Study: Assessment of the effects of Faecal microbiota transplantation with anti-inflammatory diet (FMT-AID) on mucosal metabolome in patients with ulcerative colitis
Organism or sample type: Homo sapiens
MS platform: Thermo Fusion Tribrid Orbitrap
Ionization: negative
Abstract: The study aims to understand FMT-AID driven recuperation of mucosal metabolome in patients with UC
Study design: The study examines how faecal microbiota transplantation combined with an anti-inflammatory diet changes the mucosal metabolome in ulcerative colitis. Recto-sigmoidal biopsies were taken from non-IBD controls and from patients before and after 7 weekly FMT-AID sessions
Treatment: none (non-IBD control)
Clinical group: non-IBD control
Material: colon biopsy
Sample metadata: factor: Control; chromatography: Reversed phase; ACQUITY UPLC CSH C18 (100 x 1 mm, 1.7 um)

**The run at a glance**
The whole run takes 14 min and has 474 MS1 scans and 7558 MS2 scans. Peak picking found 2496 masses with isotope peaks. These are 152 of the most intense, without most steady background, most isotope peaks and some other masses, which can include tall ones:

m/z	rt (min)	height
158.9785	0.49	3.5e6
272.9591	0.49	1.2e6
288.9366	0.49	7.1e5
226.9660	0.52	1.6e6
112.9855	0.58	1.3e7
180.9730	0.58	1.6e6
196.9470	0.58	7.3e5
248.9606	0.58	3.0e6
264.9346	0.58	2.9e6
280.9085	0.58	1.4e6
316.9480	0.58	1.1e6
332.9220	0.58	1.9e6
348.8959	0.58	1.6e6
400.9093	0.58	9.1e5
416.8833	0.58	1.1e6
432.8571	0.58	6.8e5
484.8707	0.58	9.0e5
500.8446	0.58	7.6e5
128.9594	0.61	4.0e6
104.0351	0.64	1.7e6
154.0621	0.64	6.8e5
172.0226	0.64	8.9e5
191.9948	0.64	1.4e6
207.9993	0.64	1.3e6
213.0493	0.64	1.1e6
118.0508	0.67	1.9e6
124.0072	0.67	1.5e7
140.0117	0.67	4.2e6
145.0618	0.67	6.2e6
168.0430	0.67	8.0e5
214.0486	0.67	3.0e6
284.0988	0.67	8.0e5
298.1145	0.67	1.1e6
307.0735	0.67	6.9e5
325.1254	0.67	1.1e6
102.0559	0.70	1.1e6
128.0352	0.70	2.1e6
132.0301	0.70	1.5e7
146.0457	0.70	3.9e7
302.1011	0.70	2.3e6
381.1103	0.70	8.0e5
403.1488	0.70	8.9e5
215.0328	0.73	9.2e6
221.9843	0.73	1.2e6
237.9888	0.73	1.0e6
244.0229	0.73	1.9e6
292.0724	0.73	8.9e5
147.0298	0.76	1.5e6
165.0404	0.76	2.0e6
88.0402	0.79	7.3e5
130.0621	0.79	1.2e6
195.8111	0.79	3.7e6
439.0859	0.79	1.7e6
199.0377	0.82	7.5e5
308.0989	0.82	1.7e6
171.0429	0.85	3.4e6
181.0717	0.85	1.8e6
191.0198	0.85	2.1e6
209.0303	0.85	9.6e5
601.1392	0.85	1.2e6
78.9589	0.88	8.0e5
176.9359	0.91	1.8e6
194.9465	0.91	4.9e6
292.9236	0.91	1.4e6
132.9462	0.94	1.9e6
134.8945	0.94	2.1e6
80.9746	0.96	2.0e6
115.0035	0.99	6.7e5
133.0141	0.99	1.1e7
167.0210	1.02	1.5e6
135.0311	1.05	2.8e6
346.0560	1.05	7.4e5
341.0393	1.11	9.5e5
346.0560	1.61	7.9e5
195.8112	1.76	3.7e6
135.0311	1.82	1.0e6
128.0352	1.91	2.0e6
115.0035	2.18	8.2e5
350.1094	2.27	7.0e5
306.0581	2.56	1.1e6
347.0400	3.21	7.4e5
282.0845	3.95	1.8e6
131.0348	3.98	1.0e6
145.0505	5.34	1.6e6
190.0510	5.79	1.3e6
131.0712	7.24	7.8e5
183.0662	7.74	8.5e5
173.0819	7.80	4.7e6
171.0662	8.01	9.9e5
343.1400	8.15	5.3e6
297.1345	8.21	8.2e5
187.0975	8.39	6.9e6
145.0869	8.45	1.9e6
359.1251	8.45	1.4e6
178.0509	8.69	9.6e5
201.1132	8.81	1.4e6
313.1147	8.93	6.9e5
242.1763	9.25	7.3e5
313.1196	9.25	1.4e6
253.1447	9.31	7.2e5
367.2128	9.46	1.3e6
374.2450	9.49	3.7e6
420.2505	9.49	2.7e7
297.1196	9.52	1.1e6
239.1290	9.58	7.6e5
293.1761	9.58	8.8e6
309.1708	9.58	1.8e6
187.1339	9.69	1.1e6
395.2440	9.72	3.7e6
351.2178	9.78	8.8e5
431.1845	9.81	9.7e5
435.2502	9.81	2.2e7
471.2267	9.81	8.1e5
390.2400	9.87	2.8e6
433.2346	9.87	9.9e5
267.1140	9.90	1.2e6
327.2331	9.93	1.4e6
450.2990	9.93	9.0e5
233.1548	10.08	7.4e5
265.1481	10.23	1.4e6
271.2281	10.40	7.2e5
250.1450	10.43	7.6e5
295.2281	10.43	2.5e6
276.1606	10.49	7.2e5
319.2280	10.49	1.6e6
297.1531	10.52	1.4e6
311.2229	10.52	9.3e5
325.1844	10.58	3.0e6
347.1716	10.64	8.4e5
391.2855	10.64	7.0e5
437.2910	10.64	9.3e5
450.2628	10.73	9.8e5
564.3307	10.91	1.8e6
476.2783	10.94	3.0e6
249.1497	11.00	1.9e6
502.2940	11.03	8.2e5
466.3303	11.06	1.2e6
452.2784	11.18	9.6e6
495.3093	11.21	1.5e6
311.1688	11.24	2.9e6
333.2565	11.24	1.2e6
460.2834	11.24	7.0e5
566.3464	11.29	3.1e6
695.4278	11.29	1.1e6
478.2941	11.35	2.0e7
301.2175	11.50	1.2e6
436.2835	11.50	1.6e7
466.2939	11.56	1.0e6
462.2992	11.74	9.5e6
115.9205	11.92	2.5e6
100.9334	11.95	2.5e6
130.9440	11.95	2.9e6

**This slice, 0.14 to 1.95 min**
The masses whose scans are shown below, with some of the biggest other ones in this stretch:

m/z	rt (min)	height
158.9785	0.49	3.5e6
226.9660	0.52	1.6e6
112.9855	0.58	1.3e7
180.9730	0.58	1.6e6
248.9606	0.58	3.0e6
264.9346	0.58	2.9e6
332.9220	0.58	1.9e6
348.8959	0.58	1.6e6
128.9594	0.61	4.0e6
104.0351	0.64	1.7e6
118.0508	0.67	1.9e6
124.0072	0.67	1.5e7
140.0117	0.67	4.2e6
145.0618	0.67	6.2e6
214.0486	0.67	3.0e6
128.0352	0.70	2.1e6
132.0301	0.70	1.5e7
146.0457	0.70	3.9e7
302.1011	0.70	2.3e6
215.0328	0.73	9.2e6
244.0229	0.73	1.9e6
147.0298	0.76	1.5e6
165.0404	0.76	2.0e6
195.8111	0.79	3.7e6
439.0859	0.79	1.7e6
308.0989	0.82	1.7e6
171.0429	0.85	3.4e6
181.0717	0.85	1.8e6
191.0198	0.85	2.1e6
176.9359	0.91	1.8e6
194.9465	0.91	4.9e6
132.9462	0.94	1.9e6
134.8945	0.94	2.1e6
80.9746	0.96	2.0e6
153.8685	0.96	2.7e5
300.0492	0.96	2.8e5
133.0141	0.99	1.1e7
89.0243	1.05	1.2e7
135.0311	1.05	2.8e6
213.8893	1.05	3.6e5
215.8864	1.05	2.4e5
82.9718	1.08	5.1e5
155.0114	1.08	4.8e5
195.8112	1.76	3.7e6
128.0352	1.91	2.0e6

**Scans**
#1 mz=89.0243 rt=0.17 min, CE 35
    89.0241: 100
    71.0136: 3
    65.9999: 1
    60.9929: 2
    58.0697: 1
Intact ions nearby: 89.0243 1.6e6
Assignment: Mass differences fit H2O to 71.0136, C2H4 to 60.9929. Assigned ions: 71.0136 C3H3O2-, 60.9929 CHO3-. Likely formula C3H6O3 ([M-H]-, ion C3H5O3-). Confidence 0.78.
Candidates for C3H6O3 [M-H]-, with the chance of each: Dihydroxyacetone, O=C(CO)CO: 0.38 | none of these: 0.62

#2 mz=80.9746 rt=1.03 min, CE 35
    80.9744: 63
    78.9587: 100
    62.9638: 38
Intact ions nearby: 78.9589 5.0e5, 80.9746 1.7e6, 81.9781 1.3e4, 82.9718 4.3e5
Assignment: Mass differences fit H2O to 62.9638. Ion formula H2O3P-; adduct and structure open. Possibly formed in the source.

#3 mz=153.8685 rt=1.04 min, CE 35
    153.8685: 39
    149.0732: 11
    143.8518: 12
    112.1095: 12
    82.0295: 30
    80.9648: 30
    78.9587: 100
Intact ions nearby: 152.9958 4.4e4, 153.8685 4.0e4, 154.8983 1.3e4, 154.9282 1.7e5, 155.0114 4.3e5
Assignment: Likely inorganic or metal-containing ion. A better scan would help confirm this. Confidence 0.78.

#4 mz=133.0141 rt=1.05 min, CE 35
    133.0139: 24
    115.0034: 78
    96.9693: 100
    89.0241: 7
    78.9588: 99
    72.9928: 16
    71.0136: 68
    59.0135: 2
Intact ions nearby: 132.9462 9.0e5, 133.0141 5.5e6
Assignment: Mass differences fit H2O to 115.0034, C2H4O2 to 72.9928. Peaks explained: 115.0034 C4H3O4-, 71.0136 C3H3O2-. Ion formula C4H5O5-; adduct and structure open. Some main peaks are unassigned, so the spectrum may be mixed.

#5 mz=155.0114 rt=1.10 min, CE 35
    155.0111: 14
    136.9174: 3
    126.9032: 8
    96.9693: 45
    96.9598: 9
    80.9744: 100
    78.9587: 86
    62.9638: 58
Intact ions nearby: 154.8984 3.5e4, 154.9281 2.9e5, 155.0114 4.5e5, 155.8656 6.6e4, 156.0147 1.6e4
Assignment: Fragments: 80.9744 H2O3P-, 78.9587 O3P-. Ion formula C3H8O5P-; adduct and structure open. Confidence 1.00. Class: Organic phosphonic acids and derivatives.

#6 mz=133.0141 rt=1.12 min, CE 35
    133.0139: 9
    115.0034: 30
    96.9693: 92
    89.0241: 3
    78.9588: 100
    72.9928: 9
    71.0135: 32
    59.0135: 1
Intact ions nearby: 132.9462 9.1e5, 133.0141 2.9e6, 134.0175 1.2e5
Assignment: Mass differences fit H2O to 115.0034. Fragment formulas: 115.0034 C4H3O4-, 72.9928 C2HO3-, 71.0135 C3H3O2-. Ion formula C4H5O5-; adduct and structure open. Some main peaks are unassigned, so the spectrum may be mixed.

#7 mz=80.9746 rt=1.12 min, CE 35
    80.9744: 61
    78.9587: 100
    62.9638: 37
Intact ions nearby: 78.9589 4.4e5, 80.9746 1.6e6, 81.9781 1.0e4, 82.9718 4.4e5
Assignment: Mass differences fit H2O to 62.9638. Ion formula H2O3P-; adduct and structure open. Possibly formed in the source.

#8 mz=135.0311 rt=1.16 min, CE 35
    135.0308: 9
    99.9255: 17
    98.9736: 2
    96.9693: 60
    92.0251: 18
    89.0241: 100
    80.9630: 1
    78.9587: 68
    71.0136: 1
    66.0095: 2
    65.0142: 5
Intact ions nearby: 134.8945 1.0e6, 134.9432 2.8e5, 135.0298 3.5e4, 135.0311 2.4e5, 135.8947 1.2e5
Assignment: Ion formula C5H3N4O-; adduct and structure open. A better scan would help confirm this. The spectrum may be mixed.

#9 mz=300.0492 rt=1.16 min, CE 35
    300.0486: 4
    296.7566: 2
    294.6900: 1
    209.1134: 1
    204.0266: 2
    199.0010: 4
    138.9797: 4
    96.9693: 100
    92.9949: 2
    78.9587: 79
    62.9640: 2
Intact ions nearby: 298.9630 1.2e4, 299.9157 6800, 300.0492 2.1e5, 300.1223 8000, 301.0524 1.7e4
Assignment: Mass differences fit C8H13NO5 to 96.9693. Assigned product ions: 96.9693 H2O4P-, 78.9587 O3P-. [M-H]- of C8H16NO9P; best candidate, uncertain: N-Acetyl-D-Glucosamine 6-Phosphate, CC(=O)NC1C(O)OC(COP(=O)(O)O)C(O)C1O. Confidence 0.61. Class: Organooxygen compounds.
Candidates for C8H16NO9P [M-H]-, with the chance of each: N-Acetyl-D-Glucosamine 6-Phosphate, CC(=O)NC1C(O)OC(COP(=O)(O)O)C(O)C1O: 0.61 | CC(=O)NC(C=O)C(O)C(O)C(O)COP(=O)(O)O: 0.07 | none of these: 0.32

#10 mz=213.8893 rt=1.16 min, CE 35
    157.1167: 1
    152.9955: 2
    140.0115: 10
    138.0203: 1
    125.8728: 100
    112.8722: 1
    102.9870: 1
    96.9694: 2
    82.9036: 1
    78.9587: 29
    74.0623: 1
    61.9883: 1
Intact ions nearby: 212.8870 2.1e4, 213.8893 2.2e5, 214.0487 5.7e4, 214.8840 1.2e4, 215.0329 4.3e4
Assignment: Likely inorganic or metal-containing ion. Confidence 0.80.

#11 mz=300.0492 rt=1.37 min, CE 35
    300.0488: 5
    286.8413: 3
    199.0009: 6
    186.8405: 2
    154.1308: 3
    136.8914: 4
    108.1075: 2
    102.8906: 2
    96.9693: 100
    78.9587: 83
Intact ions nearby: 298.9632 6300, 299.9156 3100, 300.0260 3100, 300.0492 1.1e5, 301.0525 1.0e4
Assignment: Mass differences fit C8H13NO5 to 96.9693. Fragments: 199.0009 C4H8O7P-, 96.9693 H2O4P-, 78.9587 O3P-. [M-H]- of C8H16NO9P; best candidate, uncertain: N-Acetyl-D-Glucosamine 6-Phosphate, CC(=O)NC1C(O)OC(COP(=O)(O)O)C(O)C1O. Confidence 0.61. Class: Organooxygen compounds.
Candidates for C8H16NO9P [M-H]-, with the chance of each: N-Acetyl-D-Glucosamine 6-Phosphate, CC(=O)NC1C(O)OC(COP(=O)(O)O)C(O)C1O: 0.61 | CC(=O)NC(C=O)C(O)C(O)C(O)COP(=O)(O)O: 0.07 | none of these: 0.32

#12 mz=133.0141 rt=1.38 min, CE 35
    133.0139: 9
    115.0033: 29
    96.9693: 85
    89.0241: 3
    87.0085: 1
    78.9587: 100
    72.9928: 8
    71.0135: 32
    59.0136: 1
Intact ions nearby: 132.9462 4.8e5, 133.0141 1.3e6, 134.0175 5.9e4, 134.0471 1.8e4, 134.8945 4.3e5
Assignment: Mass differences fit H2O to 115.0033. Assigned product ions: 115.0033 C4H3O4-, 72.9928 C2HO3-, 71.0135 C3H3O2-. Ion formula C4H5O5-; adduct and structure open. Some main peaks are unassigned, so the spectrum may be mixed.

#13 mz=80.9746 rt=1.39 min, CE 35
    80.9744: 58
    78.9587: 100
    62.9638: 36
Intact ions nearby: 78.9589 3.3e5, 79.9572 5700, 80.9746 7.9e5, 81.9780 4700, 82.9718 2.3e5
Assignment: Mass differences fit H2O to 62.9638. Ion formula H2O3P-; adduct and structure open. Possibly formed in the source.

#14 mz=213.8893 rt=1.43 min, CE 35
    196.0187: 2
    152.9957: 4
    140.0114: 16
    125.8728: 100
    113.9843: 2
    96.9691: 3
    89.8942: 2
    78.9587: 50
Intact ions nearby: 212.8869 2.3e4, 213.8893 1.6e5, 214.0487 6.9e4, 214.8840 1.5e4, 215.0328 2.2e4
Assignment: Likely inorganic or metal-containing ion. Confidence 0.80.

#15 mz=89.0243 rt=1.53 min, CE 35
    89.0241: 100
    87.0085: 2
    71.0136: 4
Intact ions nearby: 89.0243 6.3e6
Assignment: Mass differences fit H2O to 71.0136. [M-H]- of C3H6O3; best candidate, uncertain: Lactic acid, CC(O)C(=O)O. A better scan would help confirm this. Confidence 0.67.
Candidates for C3H6O3 [M-H]-, with the chance of each: Lactic acid, CC(O)C(=O)O: 0.67 | Dihydroxyacetone, O=C(CO)CO: 0.07 | none of these: 0.26

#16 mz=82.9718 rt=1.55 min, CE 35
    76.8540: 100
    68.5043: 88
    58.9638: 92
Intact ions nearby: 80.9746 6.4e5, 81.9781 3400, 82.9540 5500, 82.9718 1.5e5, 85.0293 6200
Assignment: Likely inorganic or metal-containing ion. A better scan would help confirm this. Confidence 0.78.

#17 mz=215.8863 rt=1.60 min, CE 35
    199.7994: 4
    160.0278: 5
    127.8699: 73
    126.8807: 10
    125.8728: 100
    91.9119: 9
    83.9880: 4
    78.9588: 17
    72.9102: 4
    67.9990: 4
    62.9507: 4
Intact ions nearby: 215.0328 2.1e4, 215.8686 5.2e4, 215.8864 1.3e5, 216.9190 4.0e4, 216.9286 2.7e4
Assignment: Likely inorganic or metal-containing ion. Confidence 0.80.

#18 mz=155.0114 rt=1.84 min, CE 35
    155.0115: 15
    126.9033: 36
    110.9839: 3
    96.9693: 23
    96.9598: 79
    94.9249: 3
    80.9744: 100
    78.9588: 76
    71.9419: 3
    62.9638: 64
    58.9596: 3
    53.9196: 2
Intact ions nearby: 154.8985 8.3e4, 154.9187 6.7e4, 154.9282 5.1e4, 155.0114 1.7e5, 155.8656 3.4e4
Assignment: Fragment formulas: 96.9693 H2O4P-, 80.9744 H2O3P-, 78.9588 O3P-. Ion formula C3H8O5P-; adduct and structure open. Confidence 1.00. Class: Organic phosphonic acids and derivatives.

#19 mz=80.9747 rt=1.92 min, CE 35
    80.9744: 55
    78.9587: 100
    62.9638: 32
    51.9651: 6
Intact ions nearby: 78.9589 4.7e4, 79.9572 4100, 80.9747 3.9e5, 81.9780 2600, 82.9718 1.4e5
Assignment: Mass differences fit H2O to 62.9638. Ion formula H2O3P-; adduct and structure open. Possibly formed in the source.

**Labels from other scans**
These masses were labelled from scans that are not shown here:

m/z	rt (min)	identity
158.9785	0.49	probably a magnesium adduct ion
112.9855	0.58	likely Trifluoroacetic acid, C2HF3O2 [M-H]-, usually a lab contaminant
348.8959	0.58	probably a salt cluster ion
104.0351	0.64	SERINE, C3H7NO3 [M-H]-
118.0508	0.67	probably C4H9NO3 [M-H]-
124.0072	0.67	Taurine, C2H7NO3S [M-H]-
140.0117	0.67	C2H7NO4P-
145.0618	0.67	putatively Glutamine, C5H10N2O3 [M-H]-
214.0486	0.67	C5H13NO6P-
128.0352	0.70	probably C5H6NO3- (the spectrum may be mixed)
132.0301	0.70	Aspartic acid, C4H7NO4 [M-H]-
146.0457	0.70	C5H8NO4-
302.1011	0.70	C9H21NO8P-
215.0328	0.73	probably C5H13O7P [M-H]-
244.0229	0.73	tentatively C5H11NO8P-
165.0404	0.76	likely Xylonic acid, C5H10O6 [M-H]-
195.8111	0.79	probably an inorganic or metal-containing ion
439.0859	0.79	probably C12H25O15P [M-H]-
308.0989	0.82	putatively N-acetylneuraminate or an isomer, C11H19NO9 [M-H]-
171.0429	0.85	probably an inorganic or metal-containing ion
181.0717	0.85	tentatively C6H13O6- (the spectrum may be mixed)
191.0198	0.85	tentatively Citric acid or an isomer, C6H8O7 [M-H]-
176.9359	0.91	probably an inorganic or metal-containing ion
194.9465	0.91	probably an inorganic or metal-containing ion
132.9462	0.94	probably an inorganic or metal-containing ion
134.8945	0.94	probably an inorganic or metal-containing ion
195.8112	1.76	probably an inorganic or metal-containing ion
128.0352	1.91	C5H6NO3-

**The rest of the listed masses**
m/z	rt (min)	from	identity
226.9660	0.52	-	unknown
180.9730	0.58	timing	probably [M-H+HCOONa]- of the molecule that gives 112.9855 (likely Trifluoroacetic acid), usually a lab contaminant
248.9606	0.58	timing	probably [2M+Na-2H]- of the molecule that gives 112.9855 (likely Trifluoroacetic acid), usually a lab contaminant
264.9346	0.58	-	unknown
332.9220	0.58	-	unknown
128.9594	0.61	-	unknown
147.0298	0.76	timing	probably [M-H-H2O]- of the molecule that gives 165.0404 (likely Xylonic acid)
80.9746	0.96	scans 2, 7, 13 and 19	probably H2O3P-
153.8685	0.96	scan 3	probably an inorganic or metal-containing ion
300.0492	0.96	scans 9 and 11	tentatively N-Acetyl-D-Glucosamine 6-Phosphate, C8H16NO9P [M-H]-
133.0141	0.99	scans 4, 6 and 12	probably C4H5O5- (the spectrum may be mixed)
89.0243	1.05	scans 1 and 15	tentatively Lactic acid, C3H6O3 [M-H]-
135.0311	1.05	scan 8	probably C5H3N4O- (the spectrum may be mixed)
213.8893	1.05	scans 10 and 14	probably an inorganic or metal-containing ion
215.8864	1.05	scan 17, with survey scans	probably an isotope peak of 213.8893
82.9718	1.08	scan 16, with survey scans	probably an isotope peak of 80.9746
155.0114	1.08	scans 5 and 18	C3H8O5P-

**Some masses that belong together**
- At 0.58 min, 3 masses probably come from one molecule, likely Trifluoroacetic acid (C2HF3O2), usually a lab contaminant: 112.9855 [M-H]-, 180.9730 [M-H+HCOONa]- and 248.9606 [2M+Na-2H]-.
- At 0.76 min, 2 masses probably come from one molecule, likely Xylonic acid (C5H10O6): 165.0404 [M-H]- and 147.0298 [M-H-H2O]-.